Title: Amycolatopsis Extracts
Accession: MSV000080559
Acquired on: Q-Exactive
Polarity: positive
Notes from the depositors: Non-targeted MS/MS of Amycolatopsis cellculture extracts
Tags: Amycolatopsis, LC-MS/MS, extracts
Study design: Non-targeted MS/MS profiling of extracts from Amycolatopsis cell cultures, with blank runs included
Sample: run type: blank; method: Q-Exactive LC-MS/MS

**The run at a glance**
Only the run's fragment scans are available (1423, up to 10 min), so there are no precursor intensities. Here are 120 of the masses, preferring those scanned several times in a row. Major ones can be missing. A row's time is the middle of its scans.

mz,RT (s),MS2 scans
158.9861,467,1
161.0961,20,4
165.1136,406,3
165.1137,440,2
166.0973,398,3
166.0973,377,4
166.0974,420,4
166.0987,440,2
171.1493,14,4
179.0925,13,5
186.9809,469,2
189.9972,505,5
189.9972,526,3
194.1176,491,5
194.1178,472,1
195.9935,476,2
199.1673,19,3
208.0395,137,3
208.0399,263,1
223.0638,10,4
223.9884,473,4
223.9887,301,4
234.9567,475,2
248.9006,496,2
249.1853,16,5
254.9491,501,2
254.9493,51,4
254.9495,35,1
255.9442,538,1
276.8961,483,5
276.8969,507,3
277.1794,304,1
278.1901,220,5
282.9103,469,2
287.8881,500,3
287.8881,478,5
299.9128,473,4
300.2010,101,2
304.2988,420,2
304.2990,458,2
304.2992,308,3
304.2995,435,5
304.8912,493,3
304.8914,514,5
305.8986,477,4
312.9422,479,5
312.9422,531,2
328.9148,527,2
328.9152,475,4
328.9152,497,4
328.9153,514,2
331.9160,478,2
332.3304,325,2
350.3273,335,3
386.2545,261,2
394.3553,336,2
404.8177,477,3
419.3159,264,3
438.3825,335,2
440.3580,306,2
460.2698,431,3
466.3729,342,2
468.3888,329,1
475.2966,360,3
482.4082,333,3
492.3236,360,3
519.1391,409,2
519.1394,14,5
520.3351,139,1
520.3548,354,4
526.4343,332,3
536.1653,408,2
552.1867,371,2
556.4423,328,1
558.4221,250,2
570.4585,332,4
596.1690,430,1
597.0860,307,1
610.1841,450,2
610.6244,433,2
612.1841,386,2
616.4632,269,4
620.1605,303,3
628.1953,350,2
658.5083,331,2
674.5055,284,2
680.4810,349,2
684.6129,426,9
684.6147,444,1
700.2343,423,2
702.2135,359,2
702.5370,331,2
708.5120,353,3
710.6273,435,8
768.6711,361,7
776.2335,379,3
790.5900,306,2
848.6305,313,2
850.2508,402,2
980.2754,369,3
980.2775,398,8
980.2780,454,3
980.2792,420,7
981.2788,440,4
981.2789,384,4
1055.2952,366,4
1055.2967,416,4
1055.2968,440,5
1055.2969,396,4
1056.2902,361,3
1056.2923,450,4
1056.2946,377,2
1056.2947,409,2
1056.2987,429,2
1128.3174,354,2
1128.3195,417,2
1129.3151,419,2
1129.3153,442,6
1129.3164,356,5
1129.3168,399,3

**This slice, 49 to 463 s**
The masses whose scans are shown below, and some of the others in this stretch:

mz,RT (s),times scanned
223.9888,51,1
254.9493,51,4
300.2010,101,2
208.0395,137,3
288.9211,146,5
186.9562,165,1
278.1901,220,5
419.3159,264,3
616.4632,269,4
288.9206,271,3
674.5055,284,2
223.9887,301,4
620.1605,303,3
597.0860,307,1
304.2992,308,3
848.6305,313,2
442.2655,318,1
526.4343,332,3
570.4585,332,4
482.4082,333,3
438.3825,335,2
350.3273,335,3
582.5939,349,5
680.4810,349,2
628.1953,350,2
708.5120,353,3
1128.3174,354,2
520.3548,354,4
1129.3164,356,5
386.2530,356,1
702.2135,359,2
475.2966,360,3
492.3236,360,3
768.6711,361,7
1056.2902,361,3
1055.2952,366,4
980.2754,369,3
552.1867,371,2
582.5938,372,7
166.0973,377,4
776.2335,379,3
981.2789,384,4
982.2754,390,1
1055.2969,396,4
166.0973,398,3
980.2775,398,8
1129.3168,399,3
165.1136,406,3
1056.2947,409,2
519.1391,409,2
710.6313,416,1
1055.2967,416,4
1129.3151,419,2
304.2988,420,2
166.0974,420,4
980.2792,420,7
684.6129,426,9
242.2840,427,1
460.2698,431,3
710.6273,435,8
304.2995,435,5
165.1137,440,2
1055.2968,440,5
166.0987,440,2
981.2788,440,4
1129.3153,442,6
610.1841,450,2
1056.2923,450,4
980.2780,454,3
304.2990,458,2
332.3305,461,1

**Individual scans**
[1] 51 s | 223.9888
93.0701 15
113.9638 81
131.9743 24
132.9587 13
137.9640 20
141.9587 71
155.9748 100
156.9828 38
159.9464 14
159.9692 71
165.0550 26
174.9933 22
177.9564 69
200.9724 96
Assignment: Likely inorganic or metal-containing ion.

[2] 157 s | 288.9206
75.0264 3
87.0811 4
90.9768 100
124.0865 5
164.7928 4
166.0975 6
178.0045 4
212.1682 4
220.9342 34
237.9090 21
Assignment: Likely inorganic or metal-containing ion.

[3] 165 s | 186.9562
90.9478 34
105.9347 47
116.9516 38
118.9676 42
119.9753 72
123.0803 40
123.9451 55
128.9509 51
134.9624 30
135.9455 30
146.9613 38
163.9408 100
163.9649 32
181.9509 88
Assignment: Likely inorganic or metal-containing ion.

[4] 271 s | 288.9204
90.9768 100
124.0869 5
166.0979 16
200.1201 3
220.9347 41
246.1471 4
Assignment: Likely inorganic or metal-containing ion.

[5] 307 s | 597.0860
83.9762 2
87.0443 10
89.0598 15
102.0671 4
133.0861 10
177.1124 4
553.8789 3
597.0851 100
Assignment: Unassigned.

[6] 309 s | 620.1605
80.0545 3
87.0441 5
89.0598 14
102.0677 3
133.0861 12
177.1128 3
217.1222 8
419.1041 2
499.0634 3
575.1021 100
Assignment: Candidate ion formulas, none certain: C28H30NO15+ 0.24. Neutral losses: C2H7N to 575.1021.

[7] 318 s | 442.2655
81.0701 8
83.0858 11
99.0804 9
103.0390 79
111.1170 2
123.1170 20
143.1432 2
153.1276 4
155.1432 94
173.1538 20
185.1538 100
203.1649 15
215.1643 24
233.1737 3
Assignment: C19H40NO10+; most likely C19H36O10 as [M+NH4]+. No structure assigned.
Peak formulas, by exact mass:
- 215.1643: C12H23O3+
- 203.1649: C11H23O3+
- 185.1538: C11H21O2+
- 173.1538: C10H21O2+
- 155.1432: C10H19O+
- 153.1276: C10H17O+
- 123.1170: C9H15+
- 103.0390: C4H7O3+
- 99.0804: C6H11O+
- 83.0858: C6H11+
- 81.0701: C6H9+

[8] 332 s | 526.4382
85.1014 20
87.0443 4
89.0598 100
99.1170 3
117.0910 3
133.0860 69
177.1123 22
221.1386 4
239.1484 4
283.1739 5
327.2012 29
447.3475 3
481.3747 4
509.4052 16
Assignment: C27H60NO8+; most likely C27H56O8 as [M+NH4]+. No structure assigned. Class: Organooxygen compounds. This scan alone may not settle the call.
Possible structures for C27H56O8 [M+NH4]+ (probability):
- 17% CCCCCCCCCCCCCOCCOCCOCCOCCOCCOCCOCCO
- 9% CCCCCCCCCCCC(C)OCCOCCOCCOCCOCCOCCOCCO (in silico)
- 74% none of these
Peak formulas, by exact mass:
- 509.4052: C27H57O8+ (loss of NH3)
- 327.2012: C14H31O8+
- 283.1739: C12H27O7+
- 85.1014: C6H13+

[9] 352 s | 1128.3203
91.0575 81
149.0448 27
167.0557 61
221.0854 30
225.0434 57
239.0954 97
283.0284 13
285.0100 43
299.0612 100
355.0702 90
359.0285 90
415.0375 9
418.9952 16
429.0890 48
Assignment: Likely siloxane background ion.

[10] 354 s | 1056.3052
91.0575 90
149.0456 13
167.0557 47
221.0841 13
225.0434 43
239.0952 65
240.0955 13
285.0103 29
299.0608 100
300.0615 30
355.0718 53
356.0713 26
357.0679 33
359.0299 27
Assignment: Likely siloxane background ion.

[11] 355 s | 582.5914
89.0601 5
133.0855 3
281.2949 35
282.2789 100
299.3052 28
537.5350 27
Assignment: Tentatively N-[2-(hexadecanoylamino)ethyl]octadecanamide, CCCCCCCCCCCCCCCCCC(=O)NCCNC(=O)CCCCCCCCCCCCCCC or a related isomer (C36H72N2O2, [M+NH4]+).
Peak formulas, by exact mass:
- 537.5350: C34H69N2O2+ (loss of C2H7N)
- 299.3052: C18H39N2O+
- 282.2789: C18H36NO+
- 281.2949: C18H37N2+

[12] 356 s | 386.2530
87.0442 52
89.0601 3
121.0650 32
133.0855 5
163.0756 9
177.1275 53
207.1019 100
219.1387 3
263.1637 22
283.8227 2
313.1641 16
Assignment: Tentatively Cc1cc(CCC(=O)OCCOCCOCCO)cc(C(C)(C)C)c1O or a related isomer (C20H32O6, [M+NH4]+). Class: Benzene and substituted derivatives.
Possible structures for C20H32O6 [M+NH4]+ (probability):
- 47% Cc1cc(CCC(=O)OCCOCCOCCO)cc(C(C)(C)C)c1O
- 53% none of these
Peak formulas, by exact mass:
- 313.1641: C16H25O6+ (loss of C4H11N)
- 207.1019: C12H15O3+
- 177.1275: C12H17O+
- 163.0756: C10H11O2+
- 133.0855: C6H13O3+
- 121.0650: C8H9O+
- 87.0442: C4H7O2+

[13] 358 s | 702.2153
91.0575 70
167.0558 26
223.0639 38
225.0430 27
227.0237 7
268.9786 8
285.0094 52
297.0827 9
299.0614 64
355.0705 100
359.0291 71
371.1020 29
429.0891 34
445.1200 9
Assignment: Likely siloxane background ion.

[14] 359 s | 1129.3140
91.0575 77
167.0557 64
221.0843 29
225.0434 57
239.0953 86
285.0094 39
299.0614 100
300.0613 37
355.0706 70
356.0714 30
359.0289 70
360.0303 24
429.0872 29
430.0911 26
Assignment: Likely siloxane background ion.

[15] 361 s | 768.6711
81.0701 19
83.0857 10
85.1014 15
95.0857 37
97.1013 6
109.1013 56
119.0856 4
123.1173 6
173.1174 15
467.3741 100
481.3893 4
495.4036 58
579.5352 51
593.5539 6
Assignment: Best ion formula, uncertain: C46H90NO7+.
Peak formulas, by exact mass:
- 593.5539: C38H73O4+
- 579.5352: C37H71O4+
- 495.4036: C30H55O5+
- 467.3741: C28H51O5+
- 173.1174: C9H17O3+
- 123.1173: C9H15+
- 109.1013: C8H13+
- 97.1013: C7H13+
- 95.0857: C7H11+
- 85.1014: C6H13+
- 83.0857: C6H11+
- 81.0701: C6H9+

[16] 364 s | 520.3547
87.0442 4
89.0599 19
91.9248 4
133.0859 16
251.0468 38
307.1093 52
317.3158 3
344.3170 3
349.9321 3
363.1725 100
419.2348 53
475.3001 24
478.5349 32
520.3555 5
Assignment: Tentatively bis(2,4-ditert-butylphenyl) ethyl phosphate, CCOP(=O)(Oc1ccc(C(C)(C)C)cc1C(C)(C)C)Oc1ccc(C(C)(C)C)cc1C(C)(C)C (C30H47O4P, [M+NH4]+).
Possible structures for C30H47O4P [M+NH4]+ (probability):
- 62% bis(2,4-ditert-butylphenyl) ethyl phosphate, CCOP(=O)(Oc1ccc(C(C)(C)C)cc1C(C)(C)C)Oc1ccc(C(C)(C)C)cc1C(C)(C)C
- 38% none of these
Peak formulas, by exact mass:
- 520.3555: C30H51NO4P+ (precursor)
- 475.3001: C28H44O4P+ (loss of C2H7N)
- 419.2348: C24H36O4P+
- 363.1725: C20H28O4P+
- 307.1093: C16H20O4P+

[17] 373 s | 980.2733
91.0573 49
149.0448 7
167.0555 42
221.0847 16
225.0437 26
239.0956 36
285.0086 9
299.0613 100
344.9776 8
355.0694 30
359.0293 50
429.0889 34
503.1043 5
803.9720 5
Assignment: Likely siloxane background ion.

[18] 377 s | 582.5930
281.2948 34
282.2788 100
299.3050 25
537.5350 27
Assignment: Tentatively N-[2-(hexadecanoylamino)ethyl]octadecanamide, CCCCCCCCCCCCCCCCCC(=O)NCCNC(=O)CCCCCCCCCCCCCCC or a related isomer (C36H72N2O2, [M+NH4]+).
Peak formulas, by exact mass:
- 537.5350: C34H69N2O2+ (loss of C2H7N)
- 299.3050: C18H39N2O+
- 282.2788: C18H36NO+
- 281.2948: C18H37N2+

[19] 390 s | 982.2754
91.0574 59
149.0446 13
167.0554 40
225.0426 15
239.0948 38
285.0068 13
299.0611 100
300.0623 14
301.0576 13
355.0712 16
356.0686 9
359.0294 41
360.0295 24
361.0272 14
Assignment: Likely siloxane background ion.

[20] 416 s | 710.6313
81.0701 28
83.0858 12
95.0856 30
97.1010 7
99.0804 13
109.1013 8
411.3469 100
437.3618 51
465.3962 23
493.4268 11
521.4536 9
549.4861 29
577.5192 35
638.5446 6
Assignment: [M+NH4]+ of TG 40:1, C43H80O6 (rule-based lipid annotation).
Peak formulas, by exact mass:
- 577.5192: C37H69O4+
- 549.4861: C35H65O4+
- 521.4536: C33H61O4+
- 493.4268: C31H57O4+
- 465.3962: C29H53O4+
- 437.3618: C27H49O4+
- 411.3469: C25H47O4+
- 109.1013: C8H13+
- 99.0804: C6H11O+
- 97.1010: C7H13+
- 95.0856: C7H11+
- 83.0858: C6H11+
- 81.0701: C6H9+

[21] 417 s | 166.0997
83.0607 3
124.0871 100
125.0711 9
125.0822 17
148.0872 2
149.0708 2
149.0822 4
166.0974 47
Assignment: C8H12N3O+; most likely C8H11N3O as [M+H]+. No structure assigned.
Possible structures for C8H11N3O [M+H]+ (probability):
- 9% N-(2,5-dimethylpyrimidin-4-yl)acetamide, CC(=O)Nc1nc(C)ncc1C (in silico)
- 4% CC(=O)Nc1cnc(C)nc1C (in silico)
- 4% CC(=O)Nc1nc(C)cnc1C (in silico)
- 83% none of these
Peak formulas, by exact mass:
- 166.0974: C8H12N3O+ (precursor)
- 125.0711: C6H9N2O+ (loss of C2H3N)
- 124.0871: C6H10N3+ (loss of C2H2O)

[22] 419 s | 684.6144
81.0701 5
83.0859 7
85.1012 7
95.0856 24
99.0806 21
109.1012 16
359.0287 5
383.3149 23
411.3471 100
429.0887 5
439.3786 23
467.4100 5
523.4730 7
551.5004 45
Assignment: Lipid: TG 38:0 (C41H78O6, [M+NH4]+).
Peak formulas, by exact mass:
- 551.5004: C35H67O4+
- 523.4730: C33H63O4+
- 467.4100: C29H55O4+
- 439.3786: C27H51O4+
- 411.3471: C25H47O4+
- 383.3149: C23H43O4+
- 109.1012: C8H13+
- 99.0806: C6H11O+
- 95.0856: C7H11+
- 85.1012: C6H13+
- 83.0859: C6H11+
- 81.0701: C6H9+

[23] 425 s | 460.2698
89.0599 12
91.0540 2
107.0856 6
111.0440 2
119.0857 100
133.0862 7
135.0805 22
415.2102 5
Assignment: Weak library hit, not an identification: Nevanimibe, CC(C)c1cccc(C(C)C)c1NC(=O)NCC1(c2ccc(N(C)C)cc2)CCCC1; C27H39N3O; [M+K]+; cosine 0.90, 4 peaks. Candidate ion formulas, none certain: C26H38NO6+ 0.34.

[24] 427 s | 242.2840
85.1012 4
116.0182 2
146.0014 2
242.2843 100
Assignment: Ion formula C16H36N+; adduct and structure open. Class: Organonitrogen compounds.
Peak formulas, by exact mass:
- 242.2843: C16H36N+ (precursor)
- 85.1012: C6H13+

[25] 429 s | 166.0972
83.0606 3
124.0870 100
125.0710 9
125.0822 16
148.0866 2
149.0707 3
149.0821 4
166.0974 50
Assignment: C8H12N3O+; most likely C8H11N3O as [M+H]+. No structure assigned.
Possible structures for C8H11N3O [M+H]+ (probability):
- 9% N-(2,5-dimethylpyrimidin-4-yl)acetamide, CC(=O)Nc1nc(C)ncc1C (in silico)
- 4% CC(=O)Nc1cnc(C)nc1C (in silico)
- 4% CC(=O)Nc1nc(C)cnc1C (in silico)
- 83% none of these
Peak formulas, by exact mass:
- 166.0974: C8H12N3O+ (precursor)
- 125.0710: C6H9N2O+ (loss of C2H3N)
- 124.0870: C6H10N3+ (loss of C2H2O)

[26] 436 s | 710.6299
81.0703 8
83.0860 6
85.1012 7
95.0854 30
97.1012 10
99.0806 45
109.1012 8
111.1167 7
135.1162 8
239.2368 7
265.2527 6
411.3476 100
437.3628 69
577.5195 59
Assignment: [M+NH4]+ of TG 40:1, C43H80O6 (rule-based lipid annotation). Sum composition; the individual chains are not resolved.
Peak formulas, by exact mass:
- 577.5195: C37H69O4+
- 437.3628: C27H49O4+
- 411.3476: C25H47O4+
- 265.2527: C18H33O+
- 239.2368: C16H31O+
- 135.1162: C10H15+
- 111.1167: C8H15+
- 109.1012: C8H13+
- 99.0806: C6H11O+
- 97.1012: C7H13+
- 95.0854: C7H11+
- 85.1012: C6H13+
- 83.0860: C6H11+
- 81.0703: C6H9+

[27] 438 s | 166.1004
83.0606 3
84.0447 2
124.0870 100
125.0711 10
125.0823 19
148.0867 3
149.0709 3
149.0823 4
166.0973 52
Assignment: C8H12N3O+; most likely C8H11N3O as [M+H]+. No structure assigned.
Possible structures for C8H11N3O [M+H]+ (probability):
- 8% CC(=O)Nc1ccc(C)c(N)n1 (in silico)
- 8% N-(2,4-diaminophenyl)acetamide, CC(=O)Nc1ccc(N)cc1N
- 4% CC(=O)Nc1nc(N)ccc1C (in silico)
- 4% CC(=O)Nc1cc(C)cc(N)n1 (in silico)
- 76% none of these
Peak formulas, by exact mass:
- 166.0973: C8H12N3O+ (precursor)
- 125.0711: C6H9N2O+ (loss of C2H3N)
- 124.0870: C6H10N3+ (loss of C2H2O)

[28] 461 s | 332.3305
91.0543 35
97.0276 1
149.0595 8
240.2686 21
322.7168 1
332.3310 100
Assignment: Ion formula C23H42N+; adduct and structure open. Class: Benzene and substituted derivatives.
Peak formulas, by exact mass:
- 332.3310: C23H42N+ (precursor)
- 240.2686: C16H34N+ (loss of C7H8)
- 91.0543: C7H7+

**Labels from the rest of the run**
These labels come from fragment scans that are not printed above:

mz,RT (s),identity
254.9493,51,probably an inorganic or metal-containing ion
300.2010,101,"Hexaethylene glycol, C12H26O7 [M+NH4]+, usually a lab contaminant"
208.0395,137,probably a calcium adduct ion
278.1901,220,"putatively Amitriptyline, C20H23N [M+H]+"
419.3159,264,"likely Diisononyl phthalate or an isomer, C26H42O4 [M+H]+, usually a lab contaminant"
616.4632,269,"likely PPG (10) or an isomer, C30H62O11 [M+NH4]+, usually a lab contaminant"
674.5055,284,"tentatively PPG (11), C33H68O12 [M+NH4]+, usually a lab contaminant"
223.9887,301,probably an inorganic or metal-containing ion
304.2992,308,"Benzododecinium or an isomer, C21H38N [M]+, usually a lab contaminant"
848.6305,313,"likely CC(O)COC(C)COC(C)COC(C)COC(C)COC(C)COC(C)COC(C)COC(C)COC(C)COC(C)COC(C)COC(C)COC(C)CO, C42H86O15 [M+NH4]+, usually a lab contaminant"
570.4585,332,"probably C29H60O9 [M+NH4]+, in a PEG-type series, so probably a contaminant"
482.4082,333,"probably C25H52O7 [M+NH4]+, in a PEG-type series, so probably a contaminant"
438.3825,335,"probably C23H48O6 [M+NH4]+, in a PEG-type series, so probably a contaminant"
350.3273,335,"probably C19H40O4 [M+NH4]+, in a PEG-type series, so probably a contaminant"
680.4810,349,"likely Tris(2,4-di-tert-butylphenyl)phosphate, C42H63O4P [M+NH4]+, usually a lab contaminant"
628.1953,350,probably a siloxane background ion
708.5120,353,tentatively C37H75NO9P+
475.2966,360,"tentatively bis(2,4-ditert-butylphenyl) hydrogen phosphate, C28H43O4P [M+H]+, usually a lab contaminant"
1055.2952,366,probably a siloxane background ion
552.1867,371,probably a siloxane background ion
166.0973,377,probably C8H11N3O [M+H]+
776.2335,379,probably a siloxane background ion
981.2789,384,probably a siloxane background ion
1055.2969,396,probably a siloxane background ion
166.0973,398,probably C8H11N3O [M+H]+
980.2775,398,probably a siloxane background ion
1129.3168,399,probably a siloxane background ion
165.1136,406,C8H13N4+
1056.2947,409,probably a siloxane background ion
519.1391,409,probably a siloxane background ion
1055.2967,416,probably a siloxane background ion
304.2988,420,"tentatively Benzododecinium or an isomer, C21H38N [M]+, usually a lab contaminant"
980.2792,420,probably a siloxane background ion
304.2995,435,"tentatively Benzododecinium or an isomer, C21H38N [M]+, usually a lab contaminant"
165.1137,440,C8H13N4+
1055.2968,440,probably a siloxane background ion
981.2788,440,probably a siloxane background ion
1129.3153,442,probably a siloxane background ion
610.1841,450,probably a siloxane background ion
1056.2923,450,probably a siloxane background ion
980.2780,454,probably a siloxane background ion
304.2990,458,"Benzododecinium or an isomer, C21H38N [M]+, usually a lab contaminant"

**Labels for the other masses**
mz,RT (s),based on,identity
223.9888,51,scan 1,probably an inorganic or metal-containing ion
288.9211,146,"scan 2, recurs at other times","probably an inorganic or metal-containing ion (perhaps background, or a peak's tail)"
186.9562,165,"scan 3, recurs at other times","probably an inorganic or metal-containing ion (perhaps background, or a peak's tail)"
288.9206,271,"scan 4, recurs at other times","probably an inorganic or metal-containing ion (perhaps background, or a peak's tail)"
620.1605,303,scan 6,unknown
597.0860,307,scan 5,unknown
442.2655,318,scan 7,probably C19H36O10 [M+NH4]+
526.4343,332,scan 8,"probably C27H56O8 [M+NH4]+, in a PEG-type series, so probably a contaminant"
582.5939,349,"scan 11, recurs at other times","tentatively N-[2-(hexadecanoylamino)ethyl]octadecanamide or an isomer, C36H72N2O2 [M+NH4]+, usually a lab contaminant (perhaps background, or a peak's tail)"
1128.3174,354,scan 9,probably a siloxane background ion
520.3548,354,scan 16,"tentatively bis(2,4-ditert-butylphenyl) ethyl phosphate, C30H47O4P [M+NH4]+, usually a lab contaminant"
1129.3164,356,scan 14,probably a siloxane background ion
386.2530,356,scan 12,"tentatively Cc1cc(CCC(=O)OCCOCCOCCO)cc(C(C)(C)C)c1O or an isomer, C20H32O6 [M+NH4]+, usually a lab contaminant"
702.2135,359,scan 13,probably a siloxane background ion
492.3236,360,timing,"probably [M+NH4]+ of the molecule that gives 475.2966 (C28H43O4P), usually a lab contaminant"
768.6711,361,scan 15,tentatively C46H90NO7+
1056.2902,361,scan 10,probably a siloxane background ion
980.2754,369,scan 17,probably a siloxane background ion
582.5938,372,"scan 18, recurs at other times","tentatively N-[2-(hexadecanoylamino)ethyl]octadecanamide or an isomer, C36H72N2O2 [M+NH4]+, usually a lab contaminant (perhaps background, or a peak's tail)"
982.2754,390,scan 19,probably a siloxane background ion
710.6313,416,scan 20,"TG 40:1, C43H80O6 [M+NH4]+"
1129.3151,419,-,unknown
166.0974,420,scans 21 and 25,probably C8H11N3O [M+H]+
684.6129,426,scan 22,"TG 38:0, C41H78O6 [M+NH4]+"
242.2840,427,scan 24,C16H36N+
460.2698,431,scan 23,unknown
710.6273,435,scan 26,"TG 40:1, C43H80O6 [M+NH4]+"
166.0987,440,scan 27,probably C8H11N3O [M+H]+
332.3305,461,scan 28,C23H42N+

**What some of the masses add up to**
- At 360 s, 2 masses probably come from one molecule, tentatively bis(2,4-ditert-butylphenyl) hydrogen phosphate (C28H43O4P), usually a lab contaminant: 475.2966 [M+H]+ and 492.3236 [M+NH4]+.